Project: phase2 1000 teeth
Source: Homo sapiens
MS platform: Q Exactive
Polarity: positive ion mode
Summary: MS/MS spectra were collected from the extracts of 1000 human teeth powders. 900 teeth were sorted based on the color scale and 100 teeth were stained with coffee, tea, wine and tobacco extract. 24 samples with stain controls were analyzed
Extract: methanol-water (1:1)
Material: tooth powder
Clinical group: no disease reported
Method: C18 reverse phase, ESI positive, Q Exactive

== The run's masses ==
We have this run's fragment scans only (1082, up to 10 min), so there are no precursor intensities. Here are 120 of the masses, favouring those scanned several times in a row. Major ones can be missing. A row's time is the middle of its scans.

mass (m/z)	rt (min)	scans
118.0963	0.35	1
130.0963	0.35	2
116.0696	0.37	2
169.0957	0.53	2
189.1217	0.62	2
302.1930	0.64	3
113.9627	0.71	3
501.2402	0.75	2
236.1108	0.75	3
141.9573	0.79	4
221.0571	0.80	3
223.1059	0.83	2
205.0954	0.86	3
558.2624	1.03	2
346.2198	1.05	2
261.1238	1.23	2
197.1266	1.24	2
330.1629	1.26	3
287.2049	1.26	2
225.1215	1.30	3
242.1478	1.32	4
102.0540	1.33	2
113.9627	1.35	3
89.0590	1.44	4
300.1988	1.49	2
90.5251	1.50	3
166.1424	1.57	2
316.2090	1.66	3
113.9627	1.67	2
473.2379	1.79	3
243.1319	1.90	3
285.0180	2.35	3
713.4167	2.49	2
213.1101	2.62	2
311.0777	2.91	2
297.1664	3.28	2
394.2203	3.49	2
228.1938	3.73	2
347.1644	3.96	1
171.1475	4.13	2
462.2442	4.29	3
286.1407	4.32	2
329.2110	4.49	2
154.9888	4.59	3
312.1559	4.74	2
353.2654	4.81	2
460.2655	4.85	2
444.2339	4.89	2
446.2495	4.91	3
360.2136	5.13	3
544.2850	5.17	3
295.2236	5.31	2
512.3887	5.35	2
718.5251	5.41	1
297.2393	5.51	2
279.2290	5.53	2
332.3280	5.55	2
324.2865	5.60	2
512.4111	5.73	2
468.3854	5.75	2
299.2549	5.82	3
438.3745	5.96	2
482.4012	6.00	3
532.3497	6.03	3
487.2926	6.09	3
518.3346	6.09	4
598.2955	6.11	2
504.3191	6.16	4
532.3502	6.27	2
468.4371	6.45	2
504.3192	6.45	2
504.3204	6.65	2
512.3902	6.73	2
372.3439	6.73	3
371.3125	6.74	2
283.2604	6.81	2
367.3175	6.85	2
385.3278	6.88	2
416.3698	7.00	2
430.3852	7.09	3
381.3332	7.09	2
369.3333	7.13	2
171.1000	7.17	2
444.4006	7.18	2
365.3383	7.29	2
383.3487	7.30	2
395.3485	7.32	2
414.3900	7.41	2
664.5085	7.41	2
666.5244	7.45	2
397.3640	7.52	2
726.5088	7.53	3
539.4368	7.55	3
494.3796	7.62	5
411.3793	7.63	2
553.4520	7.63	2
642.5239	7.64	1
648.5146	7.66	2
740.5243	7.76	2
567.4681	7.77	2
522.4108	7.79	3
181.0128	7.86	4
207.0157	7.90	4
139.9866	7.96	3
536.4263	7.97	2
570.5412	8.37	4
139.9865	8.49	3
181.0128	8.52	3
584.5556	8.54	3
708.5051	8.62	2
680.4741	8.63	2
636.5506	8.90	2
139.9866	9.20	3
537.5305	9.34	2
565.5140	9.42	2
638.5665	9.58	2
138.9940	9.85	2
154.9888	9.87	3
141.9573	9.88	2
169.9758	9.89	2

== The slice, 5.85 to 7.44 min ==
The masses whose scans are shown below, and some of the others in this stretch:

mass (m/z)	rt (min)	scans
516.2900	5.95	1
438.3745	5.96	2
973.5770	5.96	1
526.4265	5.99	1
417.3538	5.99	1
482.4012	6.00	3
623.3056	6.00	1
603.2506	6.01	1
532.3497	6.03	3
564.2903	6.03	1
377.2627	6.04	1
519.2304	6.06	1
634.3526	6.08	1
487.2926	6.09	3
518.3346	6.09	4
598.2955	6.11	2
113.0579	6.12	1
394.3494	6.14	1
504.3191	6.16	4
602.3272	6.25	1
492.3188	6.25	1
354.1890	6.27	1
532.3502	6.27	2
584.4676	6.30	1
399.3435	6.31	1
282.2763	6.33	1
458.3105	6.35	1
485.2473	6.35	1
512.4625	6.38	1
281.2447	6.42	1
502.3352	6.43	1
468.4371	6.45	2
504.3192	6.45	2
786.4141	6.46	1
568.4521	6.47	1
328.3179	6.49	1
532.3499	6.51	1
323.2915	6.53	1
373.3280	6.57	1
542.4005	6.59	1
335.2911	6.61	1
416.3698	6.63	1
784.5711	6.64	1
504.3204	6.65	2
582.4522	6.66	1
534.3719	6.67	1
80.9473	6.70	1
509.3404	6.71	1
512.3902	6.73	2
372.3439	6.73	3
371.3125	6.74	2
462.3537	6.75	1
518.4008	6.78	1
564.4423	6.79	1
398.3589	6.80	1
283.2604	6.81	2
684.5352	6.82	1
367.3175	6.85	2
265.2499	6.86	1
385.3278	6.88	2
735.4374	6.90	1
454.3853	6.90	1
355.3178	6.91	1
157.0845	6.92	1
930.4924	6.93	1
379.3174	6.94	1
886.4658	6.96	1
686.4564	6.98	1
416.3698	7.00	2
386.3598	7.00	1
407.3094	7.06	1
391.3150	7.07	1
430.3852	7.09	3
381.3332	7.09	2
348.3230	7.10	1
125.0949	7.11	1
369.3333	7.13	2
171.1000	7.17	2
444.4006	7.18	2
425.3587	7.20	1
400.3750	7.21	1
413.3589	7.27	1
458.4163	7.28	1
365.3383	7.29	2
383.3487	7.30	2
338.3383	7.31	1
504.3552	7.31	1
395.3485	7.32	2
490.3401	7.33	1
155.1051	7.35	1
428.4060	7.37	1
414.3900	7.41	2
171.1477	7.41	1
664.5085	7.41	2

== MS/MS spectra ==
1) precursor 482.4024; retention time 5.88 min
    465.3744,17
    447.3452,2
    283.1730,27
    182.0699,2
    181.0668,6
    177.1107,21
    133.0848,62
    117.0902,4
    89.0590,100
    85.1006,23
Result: Ion C25H56NO7+, likely [M+NH4]+ of C25H52O7; structure open. Class: Organooxygen compounds.
Assigned peaks:
465.3744 C25H53O7+
283.1730 C12H27O7+
117.0902 C6H13O2+
85.1006 C6H13+

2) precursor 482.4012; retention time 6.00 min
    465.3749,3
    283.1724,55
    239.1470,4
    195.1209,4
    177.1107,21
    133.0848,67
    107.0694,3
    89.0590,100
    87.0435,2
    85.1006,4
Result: Ion C25H56NO7+, likely [M+NH4]+ of C25H52O7; structure open. Class: Organooxygen compounds.
Ranked candidates for C25H52O7 [M+NH4]+:
CCCCCCCCCCCCCOCCOCCOCCOCCOCCOCCO: 0.27
CCCCCCCCCCCC(C)OCCOCCOCCOCCOCCOCCO (in silico): 0.08
something else: 0.65
Assigned peaks:
283.1724 C12H27O7+
239.1470 C10H23O6+
195.1209 C8H19O5+

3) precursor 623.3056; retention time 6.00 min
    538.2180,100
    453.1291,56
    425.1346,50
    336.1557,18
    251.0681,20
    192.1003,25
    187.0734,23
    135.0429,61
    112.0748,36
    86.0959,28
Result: Ion C38H43N2O6+, likely [M+H]+ of C38H42N2O6; structure open.
Ranked candidates for C38H42N2O6 [M+H]+:
O=C(C1C(C=CC=Cc2ccc3c(c2)OCO3)C(C=CC=Cc2ccc3c(c2)OCO3)C1C(=O)N1CCCCC1)N1CCCCC1: 0.14
something else: 0.86
Assigned peaks:
538.2180 C33H32NO6+
453.1291 C28H21O6+
425.1346 C27H21O5+
336.1557 C21H22NO3+
251.0681 C16H11O3+
192.1003 C11H14NO2+
187.0734 C12H11O2+
135.0429 C8H7O2+
112.0748 C6H10NO+
86.0959 C5H12N+

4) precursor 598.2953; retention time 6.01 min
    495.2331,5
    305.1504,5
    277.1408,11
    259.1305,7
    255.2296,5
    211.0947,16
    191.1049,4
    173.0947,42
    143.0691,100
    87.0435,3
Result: [M+NH4]+ of C33H40O9; best candidate, uncertain: C=C(C)C(=O)OCC(O)COc1ccc(C(C)(C)c2ccc(OCC(COC(=O)C(=C)C)OC(=O)C(=C)C)cc2)cc1. Class: Benzene and substituted derivatives.
Ranked candidates for C33H40O9 [M+NH4]+:
C=C(C)C(=O)OCC(O)COc1ccc(C(C)(C)c2ccc(OCC(COC(=O)C(=C)C)OC(=O)C(=C)C)cc2)cc1: 0.70
C=C(C)OC(=O)CC(O)COc1ccc(C(C)(C)c2ccc(OCC(COC(=O)C(=C)C)OC(=O)C(=C)C)cc2)cc1: 0.05
something else: 0.25
Assigned peaks:
495.2331 C29H35O7+
305.1504 C21H21O2+
277.1408 C16H21O4+
259.1305 C16H19O3+
255.2296 C16H31O2+
211.0947 C11H15O4+
191.1049 C12H15O2+
173.0947 C12H13O+
143.0691 C7H11O3+

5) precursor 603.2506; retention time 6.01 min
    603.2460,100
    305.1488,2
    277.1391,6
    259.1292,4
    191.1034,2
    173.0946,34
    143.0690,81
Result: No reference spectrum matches. Tentative formulas, best first: C33H40NaO9+ 0.57. Top candidate: [M+Na]+ of C33H40O9. Assuming C33H40NaO9+: assigned ions: 277.1391 C14H22NaO4+, 259.1292 C14H20NaO3+, 173.0946 C12H13O+, 143.0690 C7H11O3+.

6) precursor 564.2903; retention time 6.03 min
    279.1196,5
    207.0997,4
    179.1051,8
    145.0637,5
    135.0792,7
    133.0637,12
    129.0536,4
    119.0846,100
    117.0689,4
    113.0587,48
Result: Tentative composition C31H43NNaO7+. This ion alone may not settle the call.
Assigned peaks:
279.1196 C15H19O5+
207.0997 C12H15O3+
179.1051 C11H15O2+
145.0637 C10H9O+
135.0792 C9H11O+
133.0637 C9H9O+
119.0846 C9H11+
117.0689 C9H9+
113.0587 C6H9O2+

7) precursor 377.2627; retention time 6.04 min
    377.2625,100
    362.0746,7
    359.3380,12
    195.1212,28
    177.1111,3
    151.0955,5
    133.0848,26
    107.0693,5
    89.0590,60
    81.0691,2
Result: Likely the lipid MG 18:2 (C21H38O4, [M+Na]+). This ion alone may not settle the call.
Assigned peaks:
377.2625 C21H38NaO4+ precursor
151.0955 C6H15O4+
107.0693 C4H11O3+
81.0691 C6H9+

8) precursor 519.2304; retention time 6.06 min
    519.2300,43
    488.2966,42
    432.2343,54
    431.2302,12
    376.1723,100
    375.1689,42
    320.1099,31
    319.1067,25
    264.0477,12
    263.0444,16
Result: Ion formula C29H36NaO7+; adduct and structure open. This ion alone may not settle the call. Much of the strong signal is not assigned to this ion.

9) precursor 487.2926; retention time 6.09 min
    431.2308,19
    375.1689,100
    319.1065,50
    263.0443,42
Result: [M+H]+ of C29H43O4P; best candidate, uncertain: CC(C)(C)c1cc2c(c(C(C)(C)C)c1)OP(=O)(O)Oc1c(cc(C(C)(C)C)cc1C(C)(C)C)C2. Class: Organic phosphoric acids and derivatives.
Ranked candidates for C29H43O4P [M+H]+:
CC(C)(C)c1cc2c(c(C(C)(C)C)c1)OP(=O)(O)Oc1c(cc(C(C)(C)C)cc1C(C)(C)C)C2: 0.54
CC(C)(C)c1ccc2c(C(C)(C)C)c1Cc1c(C(C)(C)C)ccc(c1C(C)(C)C)OP(=O)(O)O2: 0.04
COP1(=O)Oc2c(cc(C(C)(C)C)cc2C(C)(C)C)-c2cc(C(C)(C)C)cc(C(C)(C)C)c2O1: 0.04
CC(C)(C)c1cc2c(c(C(C)(C)C)c1)Cc1c(cc(C(C)(C)C)cc1C(C)(C)C)OP(=O)(O)O2: 0.04
something else: 0.34
Assigned peaks:
431.2308 C25H36O4P+
375.1689 C21H28O4P+
319.1065 C17H20O4P+
263.0443 C13H12O4P+

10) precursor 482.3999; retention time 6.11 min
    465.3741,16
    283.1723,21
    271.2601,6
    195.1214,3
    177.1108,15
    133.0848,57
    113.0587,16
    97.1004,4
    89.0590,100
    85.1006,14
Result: Ion C25H56NO7+, likely [M+NH4]+ of C25H52O7; structure open. Class: Organooxygen compounds.
Assigned peaks:
465.3741 C25H53O7+
283.1723 C12H27O7+
113.0587 C6H9O2+
85.1006 C6H13+

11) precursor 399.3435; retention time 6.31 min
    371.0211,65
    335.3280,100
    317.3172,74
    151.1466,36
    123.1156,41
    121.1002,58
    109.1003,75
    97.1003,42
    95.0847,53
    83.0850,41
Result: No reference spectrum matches. Formula: undetermined. Precursor loses CH2O2 + H2O to 335.3280. Low-mass fragments fit 151.1466 C11H19+, 123.1156 C9H15+, 121.1002 C9H13+, 109.1003 C8H13+, 97.1003 C7H13+, 95.0847 C7H11+, 83.0850 C6H11+.

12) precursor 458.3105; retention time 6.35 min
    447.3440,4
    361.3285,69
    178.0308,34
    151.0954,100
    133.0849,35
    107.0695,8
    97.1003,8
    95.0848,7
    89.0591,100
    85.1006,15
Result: Tentatively 2-[2-(2-pentadecoxyethoxy)ethoxy]ethyl hydrogen sulfate, CCCCCCCCCCCCCCCOCCOCCOCCOS(=O)(=O)O or a related isomer (C21H44O7S, [M+NH4]+). Class: Organic sulfuric acids and derivatives.
Assigned peaks:
361.3285 C21H45O4+
151.0954 C6H15O4+
133.0849 C6H13O3+
107.0695 C4H11O3+
97.1003 C7H13+
95.0848 C7H11+
89.0591 C4H9O2+
85.1006 C6H13+

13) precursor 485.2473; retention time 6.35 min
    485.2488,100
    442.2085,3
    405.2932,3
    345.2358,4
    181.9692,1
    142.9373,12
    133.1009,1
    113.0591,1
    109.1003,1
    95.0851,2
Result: Comes out with scan 12, and together they fit one molecule, C21H44O7S, as [M+NH4]+ there and [M+2Na-H]+ here. From this scan alone: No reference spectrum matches. Formula: undetermined. Low-mass fragments fit 113.0591 C6H9O2+, 109.1003 C8H13+, 95.0851 C7H11+.

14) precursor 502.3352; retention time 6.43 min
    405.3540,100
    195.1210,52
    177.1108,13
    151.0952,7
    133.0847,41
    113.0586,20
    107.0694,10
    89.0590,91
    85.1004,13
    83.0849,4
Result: Tentatively CCCCCCCCCCCCCCCOCCOCCOCCOCCOS(=O)(=O)O or a related isomer (C23H48O8S, [M+NH4]+).
Assigned peaks:
405.3540 C23H49O5+
195.1210 C8H19O5+
177.1108 C8H17O4+
151.0952 C6H15O4+
133.0847 C6H13O3+
113.0586 C6H9O2+
107.0694 C4H11O3+
89.0590 C4H9O2+
85.1004 C6H13+
83.0849 C6H11+

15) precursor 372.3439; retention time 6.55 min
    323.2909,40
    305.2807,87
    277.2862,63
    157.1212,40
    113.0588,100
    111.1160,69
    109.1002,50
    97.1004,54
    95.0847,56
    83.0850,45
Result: Ion C22H46NO3+, likely [M+NH4]+ of C22H42O3; structure open.
Assigned peaks:
323.2909 C21H39O2+
305.2807 C21H37O+
277.2862 C20H37+
157.1212 C9H17O2+
113.0588 C6H9O2+
111.1160 C8H15+
109.1002 C8H13+
97.1004 C7H13+
95.0847 C7H11+
83.0850 C6H11+

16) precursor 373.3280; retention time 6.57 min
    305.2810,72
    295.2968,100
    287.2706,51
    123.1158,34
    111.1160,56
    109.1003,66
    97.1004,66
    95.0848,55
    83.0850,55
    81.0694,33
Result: Ion C22H45O4+, likely [M+H]+ of C22H44O4; structure open. Class: Fatty Acyls.
Assigned peaks:
305.2810 C21H37O+
295.2968 C20H39O+
287.2706 C21H35+
123.1158 C9H15+
111.1160 C8H15+
109.1003 C8H13+
97.1004 C7H13+
95.0848 C7H11+
83.0850 C6H11+
81.0694 C6H9+

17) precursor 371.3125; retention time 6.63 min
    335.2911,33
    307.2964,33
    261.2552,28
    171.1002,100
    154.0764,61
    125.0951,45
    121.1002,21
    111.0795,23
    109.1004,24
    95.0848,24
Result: Ion C22H43O4+, likely [M+H]+ of C22H42O4; structure open.
Assigned peaks:
335.2911 C22H39O2+
307.2964 C21H39O+
261.2552 C19H33+
171.1002 C9H15O3+
125.0951 C8H13O+
121.1002 C9H13+
111.0795 C7H11O+
109.1004 C8H13+
95.0848 C7H11+

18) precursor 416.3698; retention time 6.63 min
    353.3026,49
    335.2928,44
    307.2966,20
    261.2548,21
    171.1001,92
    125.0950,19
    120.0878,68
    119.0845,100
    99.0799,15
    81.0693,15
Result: Ion C24H50NO4+, likely [M+NH4]+ of C24H46O4; structure open.
Assigned peaks:
353.3026 C22H41O3+
335.2928 C22H39O2+
307.2966 C21H39O+
171.1001 C9H15O3+
125.0950 C8H13O+
119.0845 C9H11+
99.0799 C6H11O+
81.0693 C6H9+

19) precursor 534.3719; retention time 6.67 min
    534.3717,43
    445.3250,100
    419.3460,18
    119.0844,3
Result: Tentative composition C29H53NNaO6+.
Assigned peaks:
534.3717 C29H53NNaO6+ precursor
445.3250 C26H46NaO4+
419.3460 C25H48NaO3+

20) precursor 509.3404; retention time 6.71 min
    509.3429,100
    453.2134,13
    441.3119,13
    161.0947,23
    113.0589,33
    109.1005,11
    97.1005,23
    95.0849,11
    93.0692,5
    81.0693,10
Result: Tentative composition C27H50NaO7+.
Assigned peaks:
509.3429 C27H50NaO7+ precursor
161.0947 C11H13O+
113.0589 C6H9O2+
109.1005 C8H13+
97.1005 C7H13+
95.0849 C7H11+
93.0692 C7H9+
81.0693 C6H9+

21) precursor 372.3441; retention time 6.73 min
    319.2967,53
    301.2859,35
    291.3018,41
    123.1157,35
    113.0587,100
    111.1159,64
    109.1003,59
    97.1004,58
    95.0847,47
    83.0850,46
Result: Ion C22H46NO3+, likely [M+NH4]+ of C22H42O3; structure open.
Assigned peaks:
319.2967 C22H39O+
301.2859 C22H37+
291.3018 C21H39+
123.1157 C9H15+
113.0587 C6H9O2+
111.1159 C8H15+
109.1003 C8H13+
97.1004 C7H13+
95.0847 C7H11+
83.0850 C6H11+

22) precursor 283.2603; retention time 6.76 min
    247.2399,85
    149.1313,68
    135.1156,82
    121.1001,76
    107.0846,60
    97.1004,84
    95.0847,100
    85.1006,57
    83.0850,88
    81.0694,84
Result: Ion formula C18H35O2+; adduct and structure open.
Assigned peaks:
247.2399 C18H31+
149.1313 C11H17+
135.1156 C10H15+
121.1001 C9H13+
107.0846 C8H11+
97.1004 C7H13+
95.0847 C7H11+
85.1006 C6H13+
83.0850 C6H11+
81.0694 C6H9+

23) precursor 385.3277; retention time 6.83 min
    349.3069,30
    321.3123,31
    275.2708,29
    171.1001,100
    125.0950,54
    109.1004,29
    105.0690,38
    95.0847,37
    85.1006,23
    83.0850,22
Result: Ion C23H45O4+, likely [M+H]+ of C23H44O4; structure open.
Assigned peaks:
349.3069 C23H41O2+
321.3123 C22H41O+
275.2708 C20H35+
171.1001 C9H15O3+
125.0950 C8H13O+
109.1004 C8H13+
105.0690 C8H9+
95.0847 C7H11+
85.1006 C6H13+
83.0850 C6H11+

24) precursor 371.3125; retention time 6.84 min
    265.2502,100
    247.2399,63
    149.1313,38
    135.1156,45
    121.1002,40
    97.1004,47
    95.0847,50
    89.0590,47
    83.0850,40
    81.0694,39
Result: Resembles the [M+H]+ spectrum of MG 18:1 (m/z 357.2999); the precursor differs by +CH2. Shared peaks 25, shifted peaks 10. Likely C22H42O4, observed as [M+H]+. The formula is firmer than the structure.
Assigned peaks:
265.2502 C18H33O+
149.1313 C11H17+
135.1156 C10H15+
121.1002 C9H13+
97.1004 C7H13+
95.0847 C7H11+
83.0850 C6H11+
81.0694 C6H9+

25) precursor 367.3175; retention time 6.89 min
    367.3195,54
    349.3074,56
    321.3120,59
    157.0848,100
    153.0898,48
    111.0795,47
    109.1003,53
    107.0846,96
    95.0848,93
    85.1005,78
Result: Elutes with scan 23, and together they fit one molecule, C23H44O4, as [M+H]+ there and [M+H-H2O]+ here. So this ion is probably C23H43O3+.
Assigned peaks:
367.3195 C23H43O3+ precursor
349.3074 C23H41O2+
321.3120 C22H41O+
157.0848 C8H13O3+
153.0898 C9H13O2+
111.0795 C7H11O+
109.1003 C8H13+
107.0846 C8H11+
95.0848 C7H11+
85.1005 C6H13+

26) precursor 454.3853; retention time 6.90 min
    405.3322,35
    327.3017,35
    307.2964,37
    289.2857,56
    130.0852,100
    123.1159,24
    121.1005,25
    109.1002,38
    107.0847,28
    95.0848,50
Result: Tentative composition C27H52NO4+.
Assigned peaks:
405.3322 C26H45O3+
327.3017 C24H39+
307.2964 C21H39O+
289.2857 C21H37+
130.0852 C6H12NO2+
123.1159 C9H15+
121.1005 C9H13+
109.1002 C8H13+
107.0847 C8H11+
95.0848 C7H11+

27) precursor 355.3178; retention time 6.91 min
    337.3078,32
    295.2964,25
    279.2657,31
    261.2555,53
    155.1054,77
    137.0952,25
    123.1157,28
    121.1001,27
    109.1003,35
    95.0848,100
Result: Ion C22H43O3+, likely [M+H]+ of C22H42O3; structure open.
Assigned peaks:
337.3078 C22H41O2+
295.2964 C20H39O+
279.2657 C19H35O+
261.2555 C19H33+
155.1054 C9H15O2+
137.0952 C9H13O+
123.1157 C9H15+
121.1001 C9H13+
109.1003 C8H13+
95.0848 C7H11+

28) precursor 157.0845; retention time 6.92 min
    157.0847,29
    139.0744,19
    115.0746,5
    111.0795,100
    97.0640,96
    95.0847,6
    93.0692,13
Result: Ion formula C8H13O3+; adduct and structure open. Class: Lactones.
Assigned peaks:
157.0847 C8H13O3+ precursor
139.0744 C8H11O2+
115.0746 C6H11O2+
111.0795 C7H11O+
97.0640 C6H9O+
95.0847 C7H11+
93.0692 C7H9+

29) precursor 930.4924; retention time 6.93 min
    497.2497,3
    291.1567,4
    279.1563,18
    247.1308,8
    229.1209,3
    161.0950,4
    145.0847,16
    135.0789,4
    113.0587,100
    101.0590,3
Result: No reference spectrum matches. Formula: undetermined. Low-mass fragments fit 145.0847 C7H13O3+, 113.0587 C6H9O2+.

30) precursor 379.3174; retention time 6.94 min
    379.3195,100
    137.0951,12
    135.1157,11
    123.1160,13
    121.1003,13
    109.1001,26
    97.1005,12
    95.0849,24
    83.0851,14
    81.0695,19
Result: Ion formula C24H43O3+; adduct and structure open.
Assigned peaks:
379.3195 C24H43O3+ precursor
137.0951 C9H13O+
135.1157 C10H15+
123.1160 C9H15+
121.1003 C9H13+
109.1001 C8H13+
97.1005 C7H13+
95.0849 C7H11+
83.0851 C6H11+
81.0695 C6H9+

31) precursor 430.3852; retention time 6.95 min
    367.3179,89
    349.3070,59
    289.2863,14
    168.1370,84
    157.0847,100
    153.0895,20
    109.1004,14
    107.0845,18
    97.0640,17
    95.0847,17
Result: Ion formula C25H52NO4+; adduct and structure open.
Assigned peaks:
367.3179 C23H43O3+
349.3070 C23H41O2+
168.1370 C10H18NO+
157.0847 C8H13O3+
153.0895 C9H13O2+
109.1004 C8H13+
107.0845 C8H11+
97.0640 C6H9O+
95.0847 C7H11+

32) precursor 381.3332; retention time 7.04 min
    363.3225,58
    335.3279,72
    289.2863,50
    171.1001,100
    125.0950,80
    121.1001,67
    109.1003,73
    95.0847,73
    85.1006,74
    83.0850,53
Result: Ion formula C24H45O3+; adduct and structure open.
Assigned peaks:
363.3225 C24H43O2+
335.3279 C23H43O+
289.2863 C21H37+
171.1001 C9H15O3+
125.0950 C8H13O+
121.1001 C9H13+
109.1003 C8H13+
95.0847 C7H11+
85.1006 C6H13+
83.0850 C6H11+

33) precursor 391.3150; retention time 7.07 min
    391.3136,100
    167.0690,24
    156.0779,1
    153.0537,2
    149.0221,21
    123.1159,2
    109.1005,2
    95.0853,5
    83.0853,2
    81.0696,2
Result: Tentative composition C23H44NaO3+. This ion alone may not settle the call.

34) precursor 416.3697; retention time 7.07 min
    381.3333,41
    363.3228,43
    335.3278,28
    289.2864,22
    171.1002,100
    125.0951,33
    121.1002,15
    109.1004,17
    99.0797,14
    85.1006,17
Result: Ion C24H50NO4+, likely [M+NH4]+ of C24H46O4; structure open.
Assigned peaks:
381.3333 C24H45O3+
363.3228 C24H43O2+
335.3278 C23H43O+
289.2864 C21H37+
171.1002 C9H15O3+
125.0951 C8H13O+
121.1002 C9H13+
109.1004 C8H13+
99.0797 C6H11O+
85.1006 C6H13+

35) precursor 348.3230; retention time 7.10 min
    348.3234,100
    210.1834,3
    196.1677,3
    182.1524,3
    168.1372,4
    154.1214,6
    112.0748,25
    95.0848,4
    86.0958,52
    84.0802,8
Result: Ion formula C23H42NO+; adduct and structure open. Class: Piperidines.
Assigned peaks:
348.3234 C23H42NO+ precursor
210.1834 C13H24NO+
196.1677 C12H22NO+
182.1524 C11H20NO+
168.1372 C10H18NO+
154.1214 C9H16NO+
112.0748 C6H10NO+
95.0848 C7H11+
86.0958 C5H12N+
84.0802 C5H10N+

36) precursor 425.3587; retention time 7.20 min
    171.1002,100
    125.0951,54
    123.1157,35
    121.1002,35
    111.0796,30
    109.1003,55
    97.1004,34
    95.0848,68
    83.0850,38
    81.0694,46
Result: Ion formula C26H49O4+; adduct and structure open.
Assigned peaks:
171.1002 C9H15O3+
125.0951 C8H13O+
123.1157 C9H15+
121.1002 C9H13+
111.0796 C7H11O+
109.1003 C8H13+
97.1004 C7H13+
95.0848 C7H11+
83.0850 C6H11+
81.0694 C6H9+

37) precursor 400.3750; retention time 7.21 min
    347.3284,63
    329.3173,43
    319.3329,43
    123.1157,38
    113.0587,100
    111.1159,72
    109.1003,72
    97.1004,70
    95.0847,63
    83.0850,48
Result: Ion C24H50NO3+, likely [M+NH4]+ of C24H46O3; structure open.
Ranked candidates for C24H46O3 [M+NH4]+:
CC(C)CCCC(C)CCCC(C)CCCC1CCC(C(C)C(=O)O)OC1: 0.37
something else: 0.63
Assigned peaks:
347.3284 C24H43O+
329.3173 C24H41+
319.3329 C23H43+
123.1157 C9H15+
113.0587 C6H9O2+
111.1159 C8H15+
109.1003 C8H13+
97.1004 C7H13+
95.0847 C7H11+
83.0850 C6H11+

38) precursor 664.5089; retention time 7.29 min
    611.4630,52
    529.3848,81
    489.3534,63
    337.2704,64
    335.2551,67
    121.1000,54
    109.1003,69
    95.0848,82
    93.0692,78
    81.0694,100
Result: Tentative composition C39H70NO7+.
Assigned peaks:
611.4630 C39H63O5+
489.3534 C30H49O5+
337.2704 C21H37O3+
335.2551 C21H35O3+
121.1000 C9H13+
109.1003 C8H13+
95.0848 C7H11+
93.0692 C7H9+
81.0694 C6H9+

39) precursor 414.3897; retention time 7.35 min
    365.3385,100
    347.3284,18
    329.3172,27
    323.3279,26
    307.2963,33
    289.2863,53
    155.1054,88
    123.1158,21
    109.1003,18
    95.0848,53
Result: Ion C25H52NO3+, likely [M+NH4]+ of C25H48O3; structure open.
Assigned peaks:
365.3385 C24H45O2+
347.3284 C24H43O+
329.3172 C24H41+
323.3279 C22H43O+
155.1054 C9H15O2+
123.1158 C9H15+
109.1003 C8H13+
95.0848 C7H11+

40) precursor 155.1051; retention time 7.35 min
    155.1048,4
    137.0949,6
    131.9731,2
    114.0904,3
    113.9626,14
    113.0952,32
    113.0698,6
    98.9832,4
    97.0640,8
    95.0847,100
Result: Ion C9H15O2+, likely [M+H]+ of C9H14O2; structure open.
Ranked candidates for C9H14O2 [M+H]+:
non-5-ene-2,4-dione, CCCC=CC(=O)CC(C)=O: 0.23
4-methyloct-3-ene-2,7-dione, CC(=O)C=C(C)CCC(C)=O: 0.10
3-ethylideneheptane-2,6-dione, CC=C(CCC(C)=O)C(C)=O: 0.05
non-3-ene-2,7-dione, CCC(=O)CCC=CC(C)=O: 0.03
something else: 0.59
Assigned peaks:
155.1048 C9H15O2+ precursor
137.0949 C9H13O+
113.0952 C7H13O+
97.0640 C6H9O+
95.0847 C7H11+

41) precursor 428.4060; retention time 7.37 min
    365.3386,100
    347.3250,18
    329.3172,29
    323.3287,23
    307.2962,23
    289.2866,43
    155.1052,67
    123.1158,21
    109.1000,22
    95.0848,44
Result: Ion C26H54NO3+, likely [M+NH4]+ of C26H50O3; structure open.
Assigned peaks:
365.3386 C24H45O2+
329.3172 C24H41+
323.3287 C22H43O+
155.1052 C9H15O2+
123.1158 C9H15+
109.1000 C8H13+
95.0848 C7H11+

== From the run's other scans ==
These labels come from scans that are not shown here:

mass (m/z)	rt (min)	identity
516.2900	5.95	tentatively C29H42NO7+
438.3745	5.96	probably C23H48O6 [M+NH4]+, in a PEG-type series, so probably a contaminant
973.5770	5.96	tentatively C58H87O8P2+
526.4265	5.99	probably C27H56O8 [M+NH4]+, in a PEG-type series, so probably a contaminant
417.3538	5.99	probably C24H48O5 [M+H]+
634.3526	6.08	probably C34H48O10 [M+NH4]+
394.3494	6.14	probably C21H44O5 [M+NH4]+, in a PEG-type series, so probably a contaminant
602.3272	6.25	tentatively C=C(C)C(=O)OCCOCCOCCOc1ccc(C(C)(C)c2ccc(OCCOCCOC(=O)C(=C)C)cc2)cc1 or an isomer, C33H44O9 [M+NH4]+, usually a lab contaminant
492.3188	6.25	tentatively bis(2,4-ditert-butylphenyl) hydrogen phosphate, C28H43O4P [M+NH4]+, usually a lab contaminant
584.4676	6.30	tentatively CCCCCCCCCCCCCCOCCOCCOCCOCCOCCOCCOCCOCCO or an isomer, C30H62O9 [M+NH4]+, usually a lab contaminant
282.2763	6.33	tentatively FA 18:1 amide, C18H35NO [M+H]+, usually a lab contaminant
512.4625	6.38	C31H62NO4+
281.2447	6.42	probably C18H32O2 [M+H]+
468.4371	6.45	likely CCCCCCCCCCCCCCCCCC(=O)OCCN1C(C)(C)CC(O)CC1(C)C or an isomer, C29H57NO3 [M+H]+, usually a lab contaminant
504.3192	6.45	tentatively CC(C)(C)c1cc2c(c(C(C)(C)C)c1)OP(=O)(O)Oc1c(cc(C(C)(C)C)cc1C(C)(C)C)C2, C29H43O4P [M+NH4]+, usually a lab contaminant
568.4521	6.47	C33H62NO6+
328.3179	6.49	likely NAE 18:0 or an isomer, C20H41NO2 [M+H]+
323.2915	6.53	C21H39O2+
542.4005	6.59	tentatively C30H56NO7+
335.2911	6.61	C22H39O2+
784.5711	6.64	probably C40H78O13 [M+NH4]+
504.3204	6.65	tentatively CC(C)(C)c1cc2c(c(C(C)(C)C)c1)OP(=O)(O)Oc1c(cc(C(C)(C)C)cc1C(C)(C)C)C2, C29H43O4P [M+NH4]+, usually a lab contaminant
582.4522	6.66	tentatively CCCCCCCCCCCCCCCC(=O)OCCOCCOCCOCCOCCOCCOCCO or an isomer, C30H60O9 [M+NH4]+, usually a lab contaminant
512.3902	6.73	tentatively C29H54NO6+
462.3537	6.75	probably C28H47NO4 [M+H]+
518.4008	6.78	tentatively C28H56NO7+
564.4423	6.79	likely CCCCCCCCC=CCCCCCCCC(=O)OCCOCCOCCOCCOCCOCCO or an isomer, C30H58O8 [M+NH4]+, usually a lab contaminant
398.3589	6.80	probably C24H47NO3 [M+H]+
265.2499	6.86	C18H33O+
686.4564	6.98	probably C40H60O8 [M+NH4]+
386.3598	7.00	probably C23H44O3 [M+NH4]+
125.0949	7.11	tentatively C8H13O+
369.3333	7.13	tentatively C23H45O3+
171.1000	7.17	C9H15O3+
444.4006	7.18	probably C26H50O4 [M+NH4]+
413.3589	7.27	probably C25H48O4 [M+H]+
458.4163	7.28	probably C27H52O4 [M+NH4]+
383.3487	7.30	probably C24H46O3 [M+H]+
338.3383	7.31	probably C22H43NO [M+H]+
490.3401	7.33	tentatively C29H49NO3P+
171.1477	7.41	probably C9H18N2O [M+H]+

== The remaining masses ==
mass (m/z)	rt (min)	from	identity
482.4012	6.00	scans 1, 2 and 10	probably C25H52O7 [M+NH4]+, in a PEG-type series, so probably a contaminant
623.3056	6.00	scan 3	probably C38H42N2O6 [M+H]+
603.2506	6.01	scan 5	unknown
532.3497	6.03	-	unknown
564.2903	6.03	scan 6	tentatively C31H43NNaO7+
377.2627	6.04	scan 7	likely MG 18:2, C21H38O4 [M+Na]+
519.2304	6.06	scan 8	probably C29H36NaO7+ (the spectrum may be mixed)
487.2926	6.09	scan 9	tentatively CC(C)(C)c1cc2c(c(C(C)(C)C)c1)OP(=O)(O)Oc1c(cc(C(C)(C)C)cc1C(C)(C)C)C2, C29H43O4P [M+H]+, usually a lab contaminant
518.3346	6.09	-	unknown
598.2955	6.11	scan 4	tentatively C=C(C)C(=O)OCC(O)COc1ccc(C(C)(C)c2ccc(OCC(COC(=O)C(=C)C)OC(=O)C(=C)C)cc2)cc1, C33H40O9 [M+NH4]+
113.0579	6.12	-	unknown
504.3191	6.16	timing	probably [M+NH4]+ of the molecule that gives 487.2926 (C29H43O4P), usually a lab contaminant
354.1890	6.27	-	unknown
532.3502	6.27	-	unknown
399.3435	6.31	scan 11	unknown
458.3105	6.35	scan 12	tentatively 2-[2-(2-pentadecoxyethoxy)ethoxy]ethyl hydrogen sulfate or an isomer, C21H44O7S [M+NH4]+, usually a lab contaminant
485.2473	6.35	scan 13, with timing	probably [M+2Na-H]+ of the molecule that gives 458.3105 (C21H44O7S), usually a lab contaminant
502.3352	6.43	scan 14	tentatively CCCCCCCCCCCCCCCOCCOCCOCCOCCOS(=O)(=O)O or an isomer, C23H48O8S [M+NH4]+, usually a lab contaminant
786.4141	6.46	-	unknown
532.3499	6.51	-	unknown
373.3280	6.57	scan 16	probably C22H44O4 [M+H]+
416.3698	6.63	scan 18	probably C24H46O4 [M+NH4]+
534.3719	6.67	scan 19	tentatively C29H53NNaO6+
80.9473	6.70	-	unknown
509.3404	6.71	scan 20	tentatively C27H50NaO7+
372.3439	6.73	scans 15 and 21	probably C22H42O3 [M+NH4]+
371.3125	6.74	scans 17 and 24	probably C22H42O4 [M+H]+
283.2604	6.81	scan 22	C18H35O2+
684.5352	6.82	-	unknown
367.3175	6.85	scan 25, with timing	probably [M+H-H2O]+ of the molecule that gives 385.3278 (C23H44O4)
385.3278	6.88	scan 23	probably C23H44O4 [M+H]+
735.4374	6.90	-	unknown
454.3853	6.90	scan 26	tentatively C27H52NO4+
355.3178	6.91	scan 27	probably C22H42O3 [M+H]+
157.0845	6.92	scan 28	C8H13O3+
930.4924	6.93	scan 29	unknown
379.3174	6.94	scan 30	C24H43O3+
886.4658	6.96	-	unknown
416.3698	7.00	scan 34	probably C24H46O4 [M+NH4]+
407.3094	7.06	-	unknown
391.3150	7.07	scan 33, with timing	probably [M+Na]+ of the molecule that gives 386.3598 (C23H44O3)
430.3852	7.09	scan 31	C25H52NO4+
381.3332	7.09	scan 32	C24H45O3+
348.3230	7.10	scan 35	C23H42NO+
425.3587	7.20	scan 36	C26H49O4+
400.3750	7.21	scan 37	probably C24H46O3 [M+NH4]+
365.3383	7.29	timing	probably [M+H-H2O]+ of the molecule that gives 400.3750 (C24H46O3)
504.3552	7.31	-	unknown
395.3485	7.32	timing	probably [M+H-H2O]+ of the molecule that gives 413.3589 (C25H48O4)
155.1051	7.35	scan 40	probably C9H14O2 [M+H]+
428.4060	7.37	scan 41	probably C26H50O3 [M+NH4]+
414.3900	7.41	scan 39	probably C25H48O3 [M+NH4]+
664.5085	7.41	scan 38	tentatively C39H70NO7+

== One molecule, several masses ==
- At 6.09 min, 2 masses probably come from one molecule, tentatively CC(C)(C)c1cc2c(c(C(C)(C)C)c1)OP(=O)(O)Oc1c(cc(C(C)(C)C)cc1C(C)(C)C)C2 (C29H43O4P), usually a lab contaminant: 487.2926 [M+H]+ and 504.3191 [M+NH4]+.
- At 6.35 min, 2 masses probably come from one molecule, tentatively 2-[2-(2-pentadecoxyethoxy)ethoxy]ethyl hydrogen sulfate or an isomer (C21H44O7S), usually a lab contaminant: 458.3105 [M+NH4]+ and 485.2473 [M+2Na-H]+.
- At 6.88 min, 2 masses probably come from one molecule, C23H44O4: 385.3278 [M+H]+ and 367.3175 [M+H-H2O]+.
- At 7.00 min, 2 masses probably come from one molecule, C23H44O3: 386.3598 [M+NH4]+ and 391.3150 [M+Na]+.
- At 7.21 min, 2 masses probably come from one molecule, C24H46O3: 400.3750 [M+NH4]+ and 365.3383 [M+H-H2O]+.
- At 7.27 min, 2 masses probably come from one molecule, C25H48O4: 413.3589 [M+H]+ and 395.3485 [M+H-H2O]+.